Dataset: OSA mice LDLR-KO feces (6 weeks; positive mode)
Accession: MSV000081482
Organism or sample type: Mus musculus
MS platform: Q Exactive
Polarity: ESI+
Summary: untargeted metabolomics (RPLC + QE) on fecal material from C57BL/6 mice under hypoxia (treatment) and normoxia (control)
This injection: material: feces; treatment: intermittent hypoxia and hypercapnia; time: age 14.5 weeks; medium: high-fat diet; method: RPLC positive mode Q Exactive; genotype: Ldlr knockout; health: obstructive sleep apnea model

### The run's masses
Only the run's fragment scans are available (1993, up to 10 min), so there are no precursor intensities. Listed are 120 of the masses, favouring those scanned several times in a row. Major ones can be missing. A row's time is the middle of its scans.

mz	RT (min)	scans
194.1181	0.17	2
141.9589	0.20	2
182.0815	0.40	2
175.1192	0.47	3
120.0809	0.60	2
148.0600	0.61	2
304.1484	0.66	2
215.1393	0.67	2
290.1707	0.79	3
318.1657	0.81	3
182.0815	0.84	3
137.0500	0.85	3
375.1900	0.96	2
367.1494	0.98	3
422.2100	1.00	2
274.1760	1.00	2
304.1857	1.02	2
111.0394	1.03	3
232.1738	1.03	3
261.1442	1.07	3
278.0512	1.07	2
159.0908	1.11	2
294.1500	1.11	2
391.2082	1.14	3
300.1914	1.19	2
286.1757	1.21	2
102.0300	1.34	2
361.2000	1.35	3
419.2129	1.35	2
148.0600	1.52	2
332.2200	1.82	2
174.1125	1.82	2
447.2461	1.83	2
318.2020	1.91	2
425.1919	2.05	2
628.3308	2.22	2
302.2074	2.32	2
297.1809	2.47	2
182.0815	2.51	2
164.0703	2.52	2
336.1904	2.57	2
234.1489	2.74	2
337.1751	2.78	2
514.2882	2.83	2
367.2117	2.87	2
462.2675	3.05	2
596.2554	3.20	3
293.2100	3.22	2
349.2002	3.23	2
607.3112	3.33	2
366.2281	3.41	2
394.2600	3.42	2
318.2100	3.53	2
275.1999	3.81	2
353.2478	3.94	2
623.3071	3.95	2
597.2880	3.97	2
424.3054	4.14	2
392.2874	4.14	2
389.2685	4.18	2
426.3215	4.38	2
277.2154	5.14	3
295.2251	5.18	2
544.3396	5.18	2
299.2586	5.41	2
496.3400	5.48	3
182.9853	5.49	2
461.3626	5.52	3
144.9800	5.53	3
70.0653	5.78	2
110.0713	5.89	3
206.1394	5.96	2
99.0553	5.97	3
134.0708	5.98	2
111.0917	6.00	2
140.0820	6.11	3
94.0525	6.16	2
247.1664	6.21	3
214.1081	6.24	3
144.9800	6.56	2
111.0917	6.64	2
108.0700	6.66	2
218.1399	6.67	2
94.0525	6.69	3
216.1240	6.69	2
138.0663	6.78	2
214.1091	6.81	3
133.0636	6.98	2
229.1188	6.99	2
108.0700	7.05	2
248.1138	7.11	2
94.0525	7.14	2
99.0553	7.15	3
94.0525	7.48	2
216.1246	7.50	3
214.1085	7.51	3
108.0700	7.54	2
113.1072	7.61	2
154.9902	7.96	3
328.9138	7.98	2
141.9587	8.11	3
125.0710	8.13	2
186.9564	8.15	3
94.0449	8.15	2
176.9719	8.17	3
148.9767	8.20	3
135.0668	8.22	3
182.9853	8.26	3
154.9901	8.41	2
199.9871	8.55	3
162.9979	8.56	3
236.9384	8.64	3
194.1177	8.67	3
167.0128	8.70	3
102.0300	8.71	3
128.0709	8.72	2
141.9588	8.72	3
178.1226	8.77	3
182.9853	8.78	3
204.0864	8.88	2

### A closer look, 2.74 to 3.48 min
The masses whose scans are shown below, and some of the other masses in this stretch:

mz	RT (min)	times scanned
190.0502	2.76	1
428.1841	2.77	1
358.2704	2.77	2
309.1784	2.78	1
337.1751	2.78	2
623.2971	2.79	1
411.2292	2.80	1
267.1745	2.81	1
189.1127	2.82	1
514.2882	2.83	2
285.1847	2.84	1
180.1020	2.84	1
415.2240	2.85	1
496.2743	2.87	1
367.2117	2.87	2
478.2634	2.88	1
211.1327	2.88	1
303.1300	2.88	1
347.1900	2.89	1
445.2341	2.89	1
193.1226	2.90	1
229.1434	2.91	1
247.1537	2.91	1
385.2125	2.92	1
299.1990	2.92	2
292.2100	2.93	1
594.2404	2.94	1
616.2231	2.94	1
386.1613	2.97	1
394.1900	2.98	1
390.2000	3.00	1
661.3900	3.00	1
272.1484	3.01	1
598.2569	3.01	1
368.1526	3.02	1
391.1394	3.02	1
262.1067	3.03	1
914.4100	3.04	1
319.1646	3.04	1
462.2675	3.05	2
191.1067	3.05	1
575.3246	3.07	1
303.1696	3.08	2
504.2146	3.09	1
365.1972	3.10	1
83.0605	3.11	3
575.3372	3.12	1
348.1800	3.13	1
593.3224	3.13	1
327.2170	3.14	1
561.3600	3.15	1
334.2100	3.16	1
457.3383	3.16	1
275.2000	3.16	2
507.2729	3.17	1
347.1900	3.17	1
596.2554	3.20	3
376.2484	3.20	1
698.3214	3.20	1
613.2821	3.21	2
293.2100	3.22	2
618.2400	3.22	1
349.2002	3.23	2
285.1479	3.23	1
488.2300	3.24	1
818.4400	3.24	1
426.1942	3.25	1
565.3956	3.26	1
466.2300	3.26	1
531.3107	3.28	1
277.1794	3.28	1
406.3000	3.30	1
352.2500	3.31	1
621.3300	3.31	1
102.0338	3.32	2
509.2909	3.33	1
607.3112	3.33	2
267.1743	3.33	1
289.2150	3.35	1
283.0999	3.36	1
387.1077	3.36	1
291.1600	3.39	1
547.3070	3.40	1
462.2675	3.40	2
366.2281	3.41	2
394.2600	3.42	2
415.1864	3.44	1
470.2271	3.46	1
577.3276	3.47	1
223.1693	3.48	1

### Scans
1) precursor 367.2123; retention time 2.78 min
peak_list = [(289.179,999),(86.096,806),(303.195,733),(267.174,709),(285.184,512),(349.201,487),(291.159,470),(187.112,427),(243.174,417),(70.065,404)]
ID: Candidate ion formulas, none certain: C21H27N4O2+ 0.47. Neutral losses: H2O to 349.201, CH2O2 + H2O to 303.195. By mass alone: 86.096 C5H12N+, 70.065 C4H8N+. Possible markers: 86.096 (leucine or isoleucine immonium), 70.065 (proline immonium).

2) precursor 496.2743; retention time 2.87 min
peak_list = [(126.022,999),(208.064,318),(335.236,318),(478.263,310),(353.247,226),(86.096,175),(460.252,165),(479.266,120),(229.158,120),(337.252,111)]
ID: [M+H-H2O]+ of C26H43NO7S; probably CC(CCC(=O)NCCS(=O)(=O)O)C1CCC2C3C(O)CC4CC(=O)CCC4(C)C3CC(O)C12C or a near isomer.
Peak formulas, by exact mass: 86.096 C5H12N+; 126.022 C2H8NO3S+; 208.064 C7H14NO4S+; 229.158 C16H21O+; 335.236 C24H31O+; 337.252 C24H33O+; 353.247 C24H33O2+; 460.252 C26H38NO4S+ loss of 2 H2O; 478.263 C26H40NO5S+ loss of H2O
Possible structures (probability): CC(CCC(=O)NCCS(=O)(=O)O)C1CCC2C3C(O)CC4CC(=O)CCC4(C)C3CC(O)C12C as [M+H-H2O]+ (0.19); CC(CCC(=O)NCCS(=O)(=O)O)C1CCC2C3CCC4CC(=O)CCC4(C)C3=CC(O)C12C as [M+H]+ (in silico) (0.11); other (0.70)

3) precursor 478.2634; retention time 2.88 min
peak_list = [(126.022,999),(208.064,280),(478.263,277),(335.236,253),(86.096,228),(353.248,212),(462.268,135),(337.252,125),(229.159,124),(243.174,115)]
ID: Elutes with scan 2, and together they fit one molecule, C26H43NO7S, as [M+H-H2O]+ there and [M+H-2H2O]+ here. So this ion is probably C26H40NO5S+.
Peak formulas, by exact mass: 86.096 C5H12N+; 126.022 C2H8NO3S+; 208.064 C7H14NO4S+; 229.159 C16H21O+; 243.174 C17H23O+; 335.236 C24H31O+; 337.252 C24H33O+; 353.248 C24H33O2+; 478.263 C26H40NO5S+ (precursor)

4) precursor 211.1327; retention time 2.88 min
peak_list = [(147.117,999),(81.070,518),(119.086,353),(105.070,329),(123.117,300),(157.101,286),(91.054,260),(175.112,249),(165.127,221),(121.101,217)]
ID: Composition C12H19O3+; not identified further. May be an in-source fragment.
Peak formulas, by exact mass: 81.070 C6H9+; 91.054 C7H7+; 105.070 C8H9+; 119.086 C9H11+ loss of C3H8O3; 121.101 C9H13+ loss of C3H6O3; 123.117 C9H15+ loss of C3H4O3; 147.117 C11H15+ loss of CH2O2 + H2O; 157.101 C12H13+ loss of 3 H2O; 165.127 C11H17O+ loss of CH2O2; 175.112 C12H15O+ loss of 2 H2O

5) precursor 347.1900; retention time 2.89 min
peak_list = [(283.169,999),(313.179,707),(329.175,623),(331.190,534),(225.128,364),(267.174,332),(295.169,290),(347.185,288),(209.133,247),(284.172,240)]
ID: Unassigned.

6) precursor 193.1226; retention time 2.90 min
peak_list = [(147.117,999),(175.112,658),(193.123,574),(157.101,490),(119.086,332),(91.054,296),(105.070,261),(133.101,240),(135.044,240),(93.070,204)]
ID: Composition C12H17O2+; not identified further. May be an in-source fragment.
Peak formulas, by exact mass: 91.054 C7H7+; 93.070 C7H9+; 105.070 C8H9+ loss of C4H8O2; 119.086 C9H11+ loss of C3H6O2; 133.101 C10H13+ loss of C2H4O2; 135.044 C8H7O2+ loss of C4H10; 147.117 C11H15+ loss of CH2O2; 157.101 C12H13+ loss of 2 H2O; 175.112 C12H15O+ loss of H2O; 193.123 C12H17O2+ (precursor)

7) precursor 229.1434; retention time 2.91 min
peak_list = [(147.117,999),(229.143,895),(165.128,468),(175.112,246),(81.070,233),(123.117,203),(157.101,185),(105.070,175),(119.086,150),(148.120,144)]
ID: Composition C12H21O4+; not identified further.
Peak formulas, by exact mass: 81.070 C6H9+; 105.070 C8H9+; 119.086 C9H11+; 123.117 C9H15+; 147.117 C11H15+; 157.101 C12H13+; 165.128 C11H17O+ loss of CH2O2 + H2O; 175.112 C12H15O+ loss of 3 H2O; 229.143 C12H21O4+ (precursor)

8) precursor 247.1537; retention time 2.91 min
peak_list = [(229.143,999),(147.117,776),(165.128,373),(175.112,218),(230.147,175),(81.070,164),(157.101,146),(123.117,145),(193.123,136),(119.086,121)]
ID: C12H23O5+; most likely C12H22O5 as [M+H]+. No structure assigned.
Peak formulas, by exact mass: 81.070 C6H9+; 119.086 C9H11+; 123.117 C9H15+; 147.117 C11H15+; 157.101 C12H13+; 165.128 C11H17O+; 175.112 C12H15O+; 193.123 C12H17O2+ loss of 3 H2O; 229.143 C12H21O4+ loss of H2O
Possible structures for C12H22O5 [M+H]+ (probability): 3-hydroxydodecanedioic acid, O=C(O)CCCCCCCCC(O)CC(=O)O (0.43); 6-hydroxydodecanedioic acid, O=C(O)CCCCCC(O)CCCCC(=O)O (0.08); 5-hydroxydodecanedioic acid, O=C(O)CCCCCCC(O)CCCC(=O)O (0.05); other (0.44)

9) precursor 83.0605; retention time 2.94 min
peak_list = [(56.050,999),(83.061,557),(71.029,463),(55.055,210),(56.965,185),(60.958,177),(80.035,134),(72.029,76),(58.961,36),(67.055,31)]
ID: Composition C4H7N2+; not identified further. This scan alone may not settle the call.

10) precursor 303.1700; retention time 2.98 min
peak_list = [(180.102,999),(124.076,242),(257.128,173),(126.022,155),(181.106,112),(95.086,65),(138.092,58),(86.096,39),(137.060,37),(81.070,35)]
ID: Ion formula probably C17H23N2O3+. This scan alone may not settle the call.
Peak formulas, by exact mass: 95.086 C7H11+; 124.076 C7H10NO+; 138.092 C8H12NO+; 180.102 C10H14NO2+; 257.128 C15H17N2O2+ loss of C2H6O

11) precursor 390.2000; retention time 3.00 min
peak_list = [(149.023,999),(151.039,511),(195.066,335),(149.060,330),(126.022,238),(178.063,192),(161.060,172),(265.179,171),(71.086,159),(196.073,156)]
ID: By mass alone: 71.086 C5H11+.

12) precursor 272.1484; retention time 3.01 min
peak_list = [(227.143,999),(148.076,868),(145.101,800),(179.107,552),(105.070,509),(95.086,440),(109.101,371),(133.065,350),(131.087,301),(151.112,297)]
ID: C13H22NO5+; most likely C13H21NO5 as [M+H]+. No structure assigned.
Peak formulas, by exact mass: 95.086 C7H11+; 105.070 C8H9+; 109.101 C8H13+; 133.065 C9H9O+; 145.101 C11H13+; 148.076 C9H10NO+; 151.112 C10H15O+; 179.107 C11H15O2+ loss of C2H7NO3

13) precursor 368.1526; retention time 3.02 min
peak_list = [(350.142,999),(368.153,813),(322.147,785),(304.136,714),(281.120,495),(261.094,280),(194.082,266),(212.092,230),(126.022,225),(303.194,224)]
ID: Ion formula probably C18H26NO5S+.
Peak formulas, by exact mass: 126.022 C2H8NO3S+; 194.082 C10H12NO3+; 212.092 C10H14NO4+; 261.094 C15H17O2S+; 281.120 C15H21O3S+ loss of C3H5NO2; 304.136 C17H22NO2S+ loss of CH2O2 + H2O; 322.147 C17H24NO3S+ loss of CH2O2; 350.142 C18H24NO4S+ loss of H2O; 368.153 C18H26NO5S+ (precursor)

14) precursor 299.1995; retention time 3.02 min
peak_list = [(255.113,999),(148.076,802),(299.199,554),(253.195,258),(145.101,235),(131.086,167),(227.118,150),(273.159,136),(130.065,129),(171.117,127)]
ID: Ion formula probably C20H27O2+. Some main peaks are unassigned, so the spectrum may be mixed.

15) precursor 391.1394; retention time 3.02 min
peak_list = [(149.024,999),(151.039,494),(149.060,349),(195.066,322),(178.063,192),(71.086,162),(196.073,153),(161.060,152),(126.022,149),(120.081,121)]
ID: Candidate ion formulas, none certain: C21H19N4O4+ 0.10. By mass alone: 120.081 C8H10N+, 71.086 C5H11+.

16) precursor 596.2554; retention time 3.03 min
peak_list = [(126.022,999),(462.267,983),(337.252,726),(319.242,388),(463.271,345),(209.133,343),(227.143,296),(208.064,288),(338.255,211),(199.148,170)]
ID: Tentatively 3-Sulfocholyltaurine, CC(CCC(=O)NCCS(=O)(=O)O)C1CCC2C3C(O)CC4CC(OS(=O)(=O)O)CCC4(C)C3CC(O)C12C or a related isomer (C26H45NO10S2, [M+H]+). Likely class: Steroids and steroid derivatives.
Peak formulas, by exact mass: 126.022 C2H8NO3S+; 199.148 C15H19+; 208.064 C7H14NO4S+; 209.133 C16H17+; 227.143 C16H19O+; 319.242 C24H31+; 337.252 C24H33O+
Possible structures for C26H45NO10S2 [M+H]+ (probability): 3-Sulfocholyltaurine, CC(CCC(=O)NCCS(=O)(=O)O)C1CCC2C3C(O)CC4CC(OS(=O)(=O)O)CCC4(C)C3CC(O)C12C (0.40); CC(CCC(=O)NCCS(=O)(=O)O)C1CCC2C3C(OS(=O)(=O)O)CC4CC(O)CCC4(C)C3CC(O)C12C (0.13); CC(CCC(=O)NCCS(=O)(=O)O)C1CCC2C3C(OS(=O)(=O)O)C(O)C4CC(O)CCC4(C)C3CCC12C (0.06); other (0.41)

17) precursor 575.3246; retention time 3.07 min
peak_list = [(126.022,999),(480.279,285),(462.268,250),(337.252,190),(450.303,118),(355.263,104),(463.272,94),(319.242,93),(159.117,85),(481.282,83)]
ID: By mass alone: 159.117 C12H15+.

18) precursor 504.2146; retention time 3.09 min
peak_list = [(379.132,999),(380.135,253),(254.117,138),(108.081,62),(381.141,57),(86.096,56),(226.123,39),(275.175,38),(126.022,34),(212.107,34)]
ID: By mass alone: 108.081 C7H10N+, 86.096 C5H12N+.

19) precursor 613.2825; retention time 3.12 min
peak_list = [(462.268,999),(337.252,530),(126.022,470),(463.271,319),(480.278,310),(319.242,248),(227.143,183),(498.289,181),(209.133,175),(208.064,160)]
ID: Elutes with scan 16, and the two masses fit one molecule, C26H45NO10S2, as [M+H]+ there and [M+NH4]+ here. Tentatively 3-Sulfocholyltaurine, CC(CCC(=O)NCCS(=O)(=O)O)C1CCC2C3C(O)CC4CC(OS(=O)(=O)O)CCC4(C)C3CC(O)C12C or a related isomer (C26H45NO10S2, [M+NH4]+).
Peak formulas, by exact mass: 126.022 C2H8NO3S+; 208.064 C7H14NO4S+; 227.143 C16H19O+; 498.289 C23H48NO6S2+
Possible structures for C26H45NO10S2 [M+NH4]+ (probability): 3-Sulfocholyltaurine, CC(CCC(=O)NCCS(=O)(=O)O)C1CCC2C3C(O)CC4CC(OS(=O)(=O)O)CCC4(C)C3CC(O)C12C (0.28); CC(CCC(=O)NCCS(=O)(=O)O)C1CCC2C3C(OS(=O)(=O)O)CC4CC(O)CCC4(C)C3CC(O)C12C (0.14); CC(CCC(=O)NCCS(=O)(=O)O)C1CCC2C3C(O)CC4CC(O)CCC4(C)C3CC(OS(=O)(=O)O)C12C (in silico) (0.03); other (0.55)

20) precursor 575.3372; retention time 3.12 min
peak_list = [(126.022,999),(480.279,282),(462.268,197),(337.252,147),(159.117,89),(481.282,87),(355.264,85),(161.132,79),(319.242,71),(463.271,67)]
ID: By mass alone: 161.132 C12H17+, 159.117 C12H15+.

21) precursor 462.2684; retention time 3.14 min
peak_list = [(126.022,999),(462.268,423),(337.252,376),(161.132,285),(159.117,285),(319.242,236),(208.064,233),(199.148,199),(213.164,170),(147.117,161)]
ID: Ion formula probably C26H40NO4S+.
Peak formulas, by exact mass: 126.022 C2H8NO3S+; 147.117 C11H15+; 159.117 C12H15+; 161.132 C12H17+; 199.148 C15H19+; 208.064 C7H14NO4S+; 213.164 C16H21+; 319.242 C24H31+; 337.252 C24H33O+; 462.268 C26H40NO4S+ (precursor)

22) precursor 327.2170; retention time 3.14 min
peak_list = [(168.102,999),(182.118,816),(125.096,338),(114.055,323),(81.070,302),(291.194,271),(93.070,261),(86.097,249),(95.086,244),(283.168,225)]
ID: Neutral losses: 2 H2O to 291.194. By mass alone: 114.055 C5H8NO2+, 95.086 C7H11+, 93.070 C7H9+, 86.097 C5H12N+, 81.070 C6H9+. Possible markers: 86.097 (leucine or isoleucine immonium).

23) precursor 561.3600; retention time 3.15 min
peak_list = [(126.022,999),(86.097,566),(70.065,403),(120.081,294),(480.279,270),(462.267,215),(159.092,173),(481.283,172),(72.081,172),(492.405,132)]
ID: Ion formula probably C28H53N2O7S+.
Peak formulas, by exact mass: 70.065 C4H8N+; 72.081 C4H10N+; 86.097 C5H12N+; 120.081 C8H10N+; 126.022 C2H8NO3S+; 159.092 C10H11N2+; 462.267 C26H40NO4S+; 480.279 C26H42NO5S+

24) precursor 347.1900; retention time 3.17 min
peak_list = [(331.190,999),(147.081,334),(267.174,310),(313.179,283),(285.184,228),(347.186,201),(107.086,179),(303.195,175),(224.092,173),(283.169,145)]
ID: By mass alone: 107.086 C8H11+.

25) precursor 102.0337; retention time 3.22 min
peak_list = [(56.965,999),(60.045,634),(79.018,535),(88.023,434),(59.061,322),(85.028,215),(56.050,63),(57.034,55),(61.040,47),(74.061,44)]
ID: No annotation.

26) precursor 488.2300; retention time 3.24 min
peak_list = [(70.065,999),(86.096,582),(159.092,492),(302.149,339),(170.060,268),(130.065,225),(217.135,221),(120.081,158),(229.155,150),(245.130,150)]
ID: [M+H]+ of C27H29N5O4; probably NC(Cc1c[nH]c2ccccc12)C(=O)N1CCCC1C(=O)NC(Cc1c[nH]c2ccccc12)C(=O)O or a near isomer.
Peak formulas, by exact mass: 70.065 C4H8N+; 86.096 C5H12N+; 120.081 C8H10N+; 130.065 C9H8N+; 159.092 C10H11N2+; 170.060 C11H8NO+; 217.135 C13H17N2O+; 229.155 C11H21N2O3+; 245.130 C14H17N2O2+; 302.149 C16H20N3O3+

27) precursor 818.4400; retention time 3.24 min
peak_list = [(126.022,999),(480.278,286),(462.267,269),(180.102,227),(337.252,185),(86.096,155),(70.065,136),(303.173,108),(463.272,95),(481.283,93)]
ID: By mass alone: 86.096 C5H12N+, 70.065 C4H8N+. Possible markers: 86.096 (leucine or isoleucine immonium).

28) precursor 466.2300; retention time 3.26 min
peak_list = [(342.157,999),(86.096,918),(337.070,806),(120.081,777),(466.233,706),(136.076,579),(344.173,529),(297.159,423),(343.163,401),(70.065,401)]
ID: By mass alone: 120.081 C8H10N+, 86.096 C5H12N+, 70.065 C4H8N+. Possible markers: 120.081 (phenylalanine immonium), 86.096 (leucine or isoleucine immonium), 70.065 (proline immonium).

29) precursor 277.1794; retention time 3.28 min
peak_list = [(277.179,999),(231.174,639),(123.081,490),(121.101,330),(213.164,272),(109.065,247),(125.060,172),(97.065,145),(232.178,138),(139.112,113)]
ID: [M+H]+ of C17H24O3; best candidate, uncertain: 13-Keto-8(14)-Podocarpen-18-oic acid, CC1(C(=O)O)CCCC2(C)C3CCC(=O)C=C3CCC12.
Peak formulas, by exact mass: 97.065 C6H9O+; 109.065 C7H9O+; 121.101 C9H13+; 123.081 C8H11O+; 125.060 C7H9O2+; 139.112 C9H15O+; 213.164 C16H21+ loss of CH2O2 + H2O; 231.174 C16H23O+ loss of CH2O2; 277.179 C17H25O3+ (precursor)
Possible structures for C17H24O3 [M+H]+ (probability): 13-Keto-8(14)-Podocarpen-18-oic acid, CC1(C(=O)O)CCCC2(C)C3CCC(=O)C=C3CCC12 (0.61); CC1(C(=O)O)CCC2C(CCC3=CC(=O)CCC32C)C1 (0.04); CC(C)=C1CC(C)(C(=O)O)C23CCCC12CC(=O)CC3 (0.03); other (0.32)

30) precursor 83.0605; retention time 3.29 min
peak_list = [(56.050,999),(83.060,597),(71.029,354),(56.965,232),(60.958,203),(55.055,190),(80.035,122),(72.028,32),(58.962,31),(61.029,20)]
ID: Composition C4H7N2+; not identified further. This scan alone may not settle the call.

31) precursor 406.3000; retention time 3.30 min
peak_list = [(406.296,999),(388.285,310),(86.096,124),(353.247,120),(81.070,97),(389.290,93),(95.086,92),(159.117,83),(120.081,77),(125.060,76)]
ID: By mass alone: 159.117 C12H15+, 120.081 C8H10N+, 95.086 C7H11+, 86.096 C5H12N+, 81.070 C6H9+. Possible markers: 120.081 (phenylalanine immonium), 86.096 (leucine or isoleucine immonium).

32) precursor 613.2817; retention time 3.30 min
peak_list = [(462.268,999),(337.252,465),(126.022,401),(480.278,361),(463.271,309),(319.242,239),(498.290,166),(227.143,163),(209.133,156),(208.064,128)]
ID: This mass peaks at the same time as that of scan 16, and together they fit one molecule, C26H45NO10S2, as [M+H]+ there and [M+NH4]+ here. Tentatively 3-Sulfocholyltaurine, CC(CCC(=O)NCCS(=O)(=O)O)C1CCC2C3C(O)CC4CC(OS(=O)(=O)O)CCC4(C)C3CC(O)C12C or a related isomer (C26H45NO10S2, [M+NH4]+). Likely class: Steroids and steroid derivatives.
Peak formulas, by exact mass: 126.022 C2H8NO3S+; 208.064 C7H14NO4S+; 227.143 C16H19O+; 498.290 C23H48NO6S2+
Possible structures for C26H45NO10S2 [M+NH4]+ (probability): 3-Sulfocholyltaurine, CC(CCC(=O)NCCS(=O)(=O)O)C1CCC2C3C(O)CC4CC(OS(=O)(=O)O)CCC4(C)C3CC(O)C12C (0.28); CC(CCC(=O)NCCS(=O)(=O)O)C1CCC2C3C(OS(=O)(=O)O)CC4CC(O)CCC4(C)C3CC(O)C12C (0.14); CC(CCC(=O)NCCS(=O)(=O)O)C1CCC2C3C(O)CC4CC(O)CCC4(C)C3CC(OS(=O)(=O)O)C12C (in silico) (0.03); other (0.55)

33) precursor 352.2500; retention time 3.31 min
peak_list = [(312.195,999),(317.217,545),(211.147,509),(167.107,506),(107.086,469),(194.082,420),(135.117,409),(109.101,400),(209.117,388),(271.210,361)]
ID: Composition C20H34NO4+; not identified further. This scan alone may not settle the call.
Peak formulas, by exact mass: 107.086 C8H11+; 109.101 C8H13+; 135.117 C10H15+; 167.107 C10H15O2+; 194.082 C10H12NO3+; 209.117 C12H17O3+

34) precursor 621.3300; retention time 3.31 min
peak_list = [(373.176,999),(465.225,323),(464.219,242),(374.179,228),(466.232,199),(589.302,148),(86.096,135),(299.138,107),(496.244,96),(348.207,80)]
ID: Ion formula probably C34H45N4O7+.
Peak formulas, by exact mass: 86.096 C5H12N+; 299.138 C17H19N2O3+; 348.207 C22H26N3O+; 373.176 C20H25N2O5+; 465.225 C28H33O6+; 466.232 C26H32N3O5+; 589.302 C33H41N4O6+ loss of CH4O

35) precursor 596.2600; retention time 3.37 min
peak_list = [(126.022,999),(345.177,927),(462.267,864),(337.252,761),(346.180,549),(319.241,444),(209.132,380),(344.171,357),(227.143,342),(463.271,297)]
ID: Tentatively 3-Sulfocholyltaurine, CC(CCC(=O)NCCS(=O)(=O)O)C1CCC2C3C(O)CC4CC(OS(=O)(=O)O)CCC4(C)C3CC(O)C12C or a related isomer (C26H45NO10S2, [M+H]+).
Peak formulas, by exact mass: 126.022 C2H8NO3S+; 209.132 C16H17+; 227.143 C16H19O+; 319.241 C24H31+; 337.252 C24H33O+; 345.177 C13H29O10+
Possible structures for C26H45NO10S2 [M+H]+ (probability): 3-Sulfocholyltaurine, CC(CCC(=O)NCCS(=O)(=O)O)C1CCC2C3C(O)CC4CC(OS(=O)(=O)O)CCC4(C)C3CC(O)C12C (0.14); CC(CCC(=O)NCCS(=O)(=O)O)C1CCC2C3C(OS(=O)(=O)O)CC4CC(O)CCC4(C)C3CC(O)C12C (0.06); CC(CCC(=O)NCCS(=O)(=O)O)C1CCC2C3C(OS(=O)(=O)O)C(O)C4CC(O)CCC4(C)C3CCC12C (0.03); other (0.77)

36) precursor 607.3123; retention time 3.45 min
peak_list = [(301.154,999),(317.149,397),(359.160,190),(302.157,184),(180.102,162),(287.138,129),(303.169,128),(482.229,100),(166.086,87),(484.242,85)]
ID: C33H43N4O7+; most likely C33H42N4O7 as [M+H]+. No structure assigned.
Peak formulas, by exact mass: 166.086 C9H12NO2+; 180.102 C10H14NO2+; 287.138 C16H19N2O3+; 301.154 C17H21N2O3+; 303.169 C17H23N2O3+; 317.149 C17H21N2O4+; 359.160 C19H23N2O5+; 484.242 C26H34N3O6+

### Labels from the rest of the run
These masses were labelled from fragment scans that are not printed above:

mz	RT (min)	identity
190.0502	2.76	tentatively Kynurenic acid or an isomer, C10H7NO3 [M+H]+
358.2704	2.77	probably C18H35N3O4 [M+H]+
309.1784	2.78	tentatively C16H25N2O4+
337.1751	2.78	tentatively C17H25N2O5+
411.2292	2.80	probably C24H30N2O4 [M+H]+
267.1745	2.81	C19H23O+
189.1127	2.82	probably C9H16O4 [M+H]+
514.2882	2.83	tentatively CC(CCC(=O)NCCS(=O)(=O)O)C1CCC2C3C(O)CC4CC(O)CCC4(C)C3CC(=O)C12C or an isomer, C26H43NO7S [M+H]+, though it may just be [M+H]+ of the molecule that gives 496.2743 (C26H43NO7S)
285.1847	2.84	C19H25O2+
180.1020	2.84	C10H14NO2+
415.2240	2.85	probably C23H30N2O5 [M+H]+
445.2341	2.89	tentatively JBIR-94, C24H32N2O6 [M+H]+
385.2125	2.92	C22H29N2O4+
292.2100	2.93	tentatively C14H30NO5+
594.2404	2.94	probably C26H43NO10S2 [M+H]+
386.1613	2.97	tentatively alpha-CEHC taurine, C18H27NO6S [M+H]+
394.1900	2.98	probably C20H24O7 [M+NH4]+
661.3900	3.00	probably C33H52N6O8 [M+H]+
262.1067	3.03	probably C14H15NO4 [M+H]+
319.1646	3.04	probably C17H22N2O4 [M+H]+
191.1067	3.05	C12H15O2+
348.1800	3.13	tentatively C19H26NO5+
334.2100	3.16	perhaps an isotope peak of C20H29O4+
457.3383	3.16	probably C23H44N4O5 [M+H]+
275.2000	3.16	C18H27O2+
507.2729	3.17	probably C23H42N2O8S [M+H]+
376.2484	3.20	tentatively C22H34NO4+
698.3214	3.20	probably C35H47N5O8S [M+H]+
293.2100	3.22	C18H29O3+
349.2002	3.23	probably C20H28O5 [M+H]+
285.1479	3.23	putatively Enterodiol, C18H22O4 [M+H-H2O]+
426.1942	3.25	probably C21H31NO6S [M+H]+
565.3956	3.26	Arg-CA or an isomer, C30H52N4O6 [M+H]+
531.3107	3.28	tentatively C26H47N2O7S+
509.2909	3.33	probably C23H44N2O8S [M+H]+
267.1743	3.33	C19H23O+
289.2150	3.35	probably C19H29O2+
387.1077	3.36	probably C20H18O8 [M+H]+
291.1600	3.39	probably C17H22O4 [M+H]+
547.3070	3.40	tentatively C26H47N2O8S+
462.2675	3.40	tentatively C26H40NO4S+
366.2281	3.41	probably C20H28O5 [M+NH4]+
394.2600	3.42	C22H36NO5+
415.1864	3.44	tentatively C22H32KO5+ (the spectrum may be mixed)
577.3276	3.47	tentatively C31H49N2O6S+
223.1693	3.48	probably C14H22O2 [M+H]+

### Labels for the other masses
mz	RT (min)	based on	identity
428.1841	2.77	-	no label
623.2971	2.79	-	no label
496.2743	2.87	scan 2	likely CC(CCC(=O)NCCS(=O)(=O)O)C1CCC2C3C(O)CC4CC(=O)CCC4(C)C3CC(O)C12C or an isomer, C26H43NO7S [M+H-H2O]+
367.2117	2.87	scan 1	no label
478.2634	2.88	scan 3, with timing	probably [M+H-2H2O]+ of the molecule that gives 496.2743 (C26H43NO7S)
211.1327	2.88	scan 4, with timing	probably [M+H-2H2O]+ of the molecule that gives 247.1537 (C12H22O5)
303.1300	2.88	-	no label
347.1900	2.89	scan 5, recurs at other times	no label (perhaps background, or a peak's tail)
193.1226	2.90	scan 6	C12H17O2+
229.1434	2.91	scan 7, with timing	probably [M+H-H2O]+ of the molecule that gives 247.1537 (C12H22O5)
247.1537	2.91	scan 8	probably C12H22O5 [M+H]+
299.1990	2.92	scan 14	tentatively C20H27O2+ (the spectrum may be mixed)
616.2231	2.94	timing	probably [M+Na]+ of the molecule that gives 594.2404 (C26H43NO10S2)
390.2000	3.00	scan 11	no label
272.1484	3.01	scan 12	probably C13H21NO5 [M+H]+
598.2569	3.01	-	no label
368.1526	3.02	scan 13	tentatively C18H26NO5S+
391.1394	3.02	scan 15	no label
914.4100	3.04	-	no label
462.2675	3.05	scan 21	tentatively C26H40NO4S+
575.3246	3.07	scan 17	no label
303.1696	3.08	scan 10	tentatively C17H23N2O3+
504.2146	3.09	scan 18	no label
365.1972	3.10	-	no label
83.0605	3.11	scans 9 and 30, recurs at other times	probably C4H7N2+ (perhaps background, or a peak's tail)
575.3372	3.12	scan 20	no label
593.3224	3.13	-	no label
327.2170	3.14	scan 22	no label
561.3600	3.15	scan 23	tentatively C28H53N2O7S+
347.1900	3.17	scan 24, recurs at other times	no label (perhaps background, or a peak's tail)
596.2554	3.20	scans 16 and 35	tentatively 3-Sulfocholyltaurine or an isomer, C26H45NO10S2 [M+H]+
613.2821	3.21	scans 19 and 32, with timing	probably [M+NH4]+ of the molecule that gives 596.2554 (tentatively 3-Sulfocholyltaurine or an isomer)
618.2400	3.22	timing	probably [M+Na]+ of the molecule that gives 596.2554 (tentatively 3-Sulfocholyltaurine or an isomer)
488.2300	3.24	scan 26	likely NC(Cc1c[nH]c2ccccc12)C(=O)N1CCCC1C(=O)NC(Cc1c[nH]c2ccccc12)C(=O)O or an isomer, C27H29N5O4 [M+H]+
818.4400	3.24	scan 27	no label
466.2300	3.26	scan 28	no label
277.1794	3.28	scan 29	tentatively 13-Keto-8(14)-Podocarpen-18-oic acid, C17H24O3 [M+H]+
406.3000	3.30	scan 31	no label
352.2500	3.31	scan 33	probably C20H34NO4+
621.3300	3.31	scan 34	tentatively C34H45N4O7+
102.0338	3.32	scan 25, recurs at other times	no label (perhaps background, or a peak's tail)
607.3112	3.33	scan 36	probably C33H42N4O7 [M+H]+
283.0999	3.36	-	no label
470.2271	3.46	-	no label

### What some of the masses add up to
- At 2.87 min, 2 masses probably come from one molecule, likely CC(CCC(=O)NCCS(=O)(=O)O)C1CCC2C3C(O)CC4CC(=O)CCC4(C)C3CC(O)C12C or an isomer (C26H43NO7S): 496.2743 [M+H-H2O]+ and 478.2634 [M+H-2H2O]+.
- At 2.91 min, 3 masses probably come from one molecule, C12H22O5: 247.1537 [M+H]+, 229.1434 [M+H-H2O]+ and 211.1327 [M+H-2H2O]+.
- At 2.94 min, 2 masses probably come from one molecule, C26H43NO10S2: 594.2404 [M+H]+ and 616.2231 [M+Na]+.
- At 3.20 min, 3 masses probably come from one molecule, tentatively 3-Sulfocholyltaurine or an isomer (C26H45NO10S2): 596.2554 [M+H]+, 618.2400 [M+Na]+ and 613.2821 [M+NH4]+.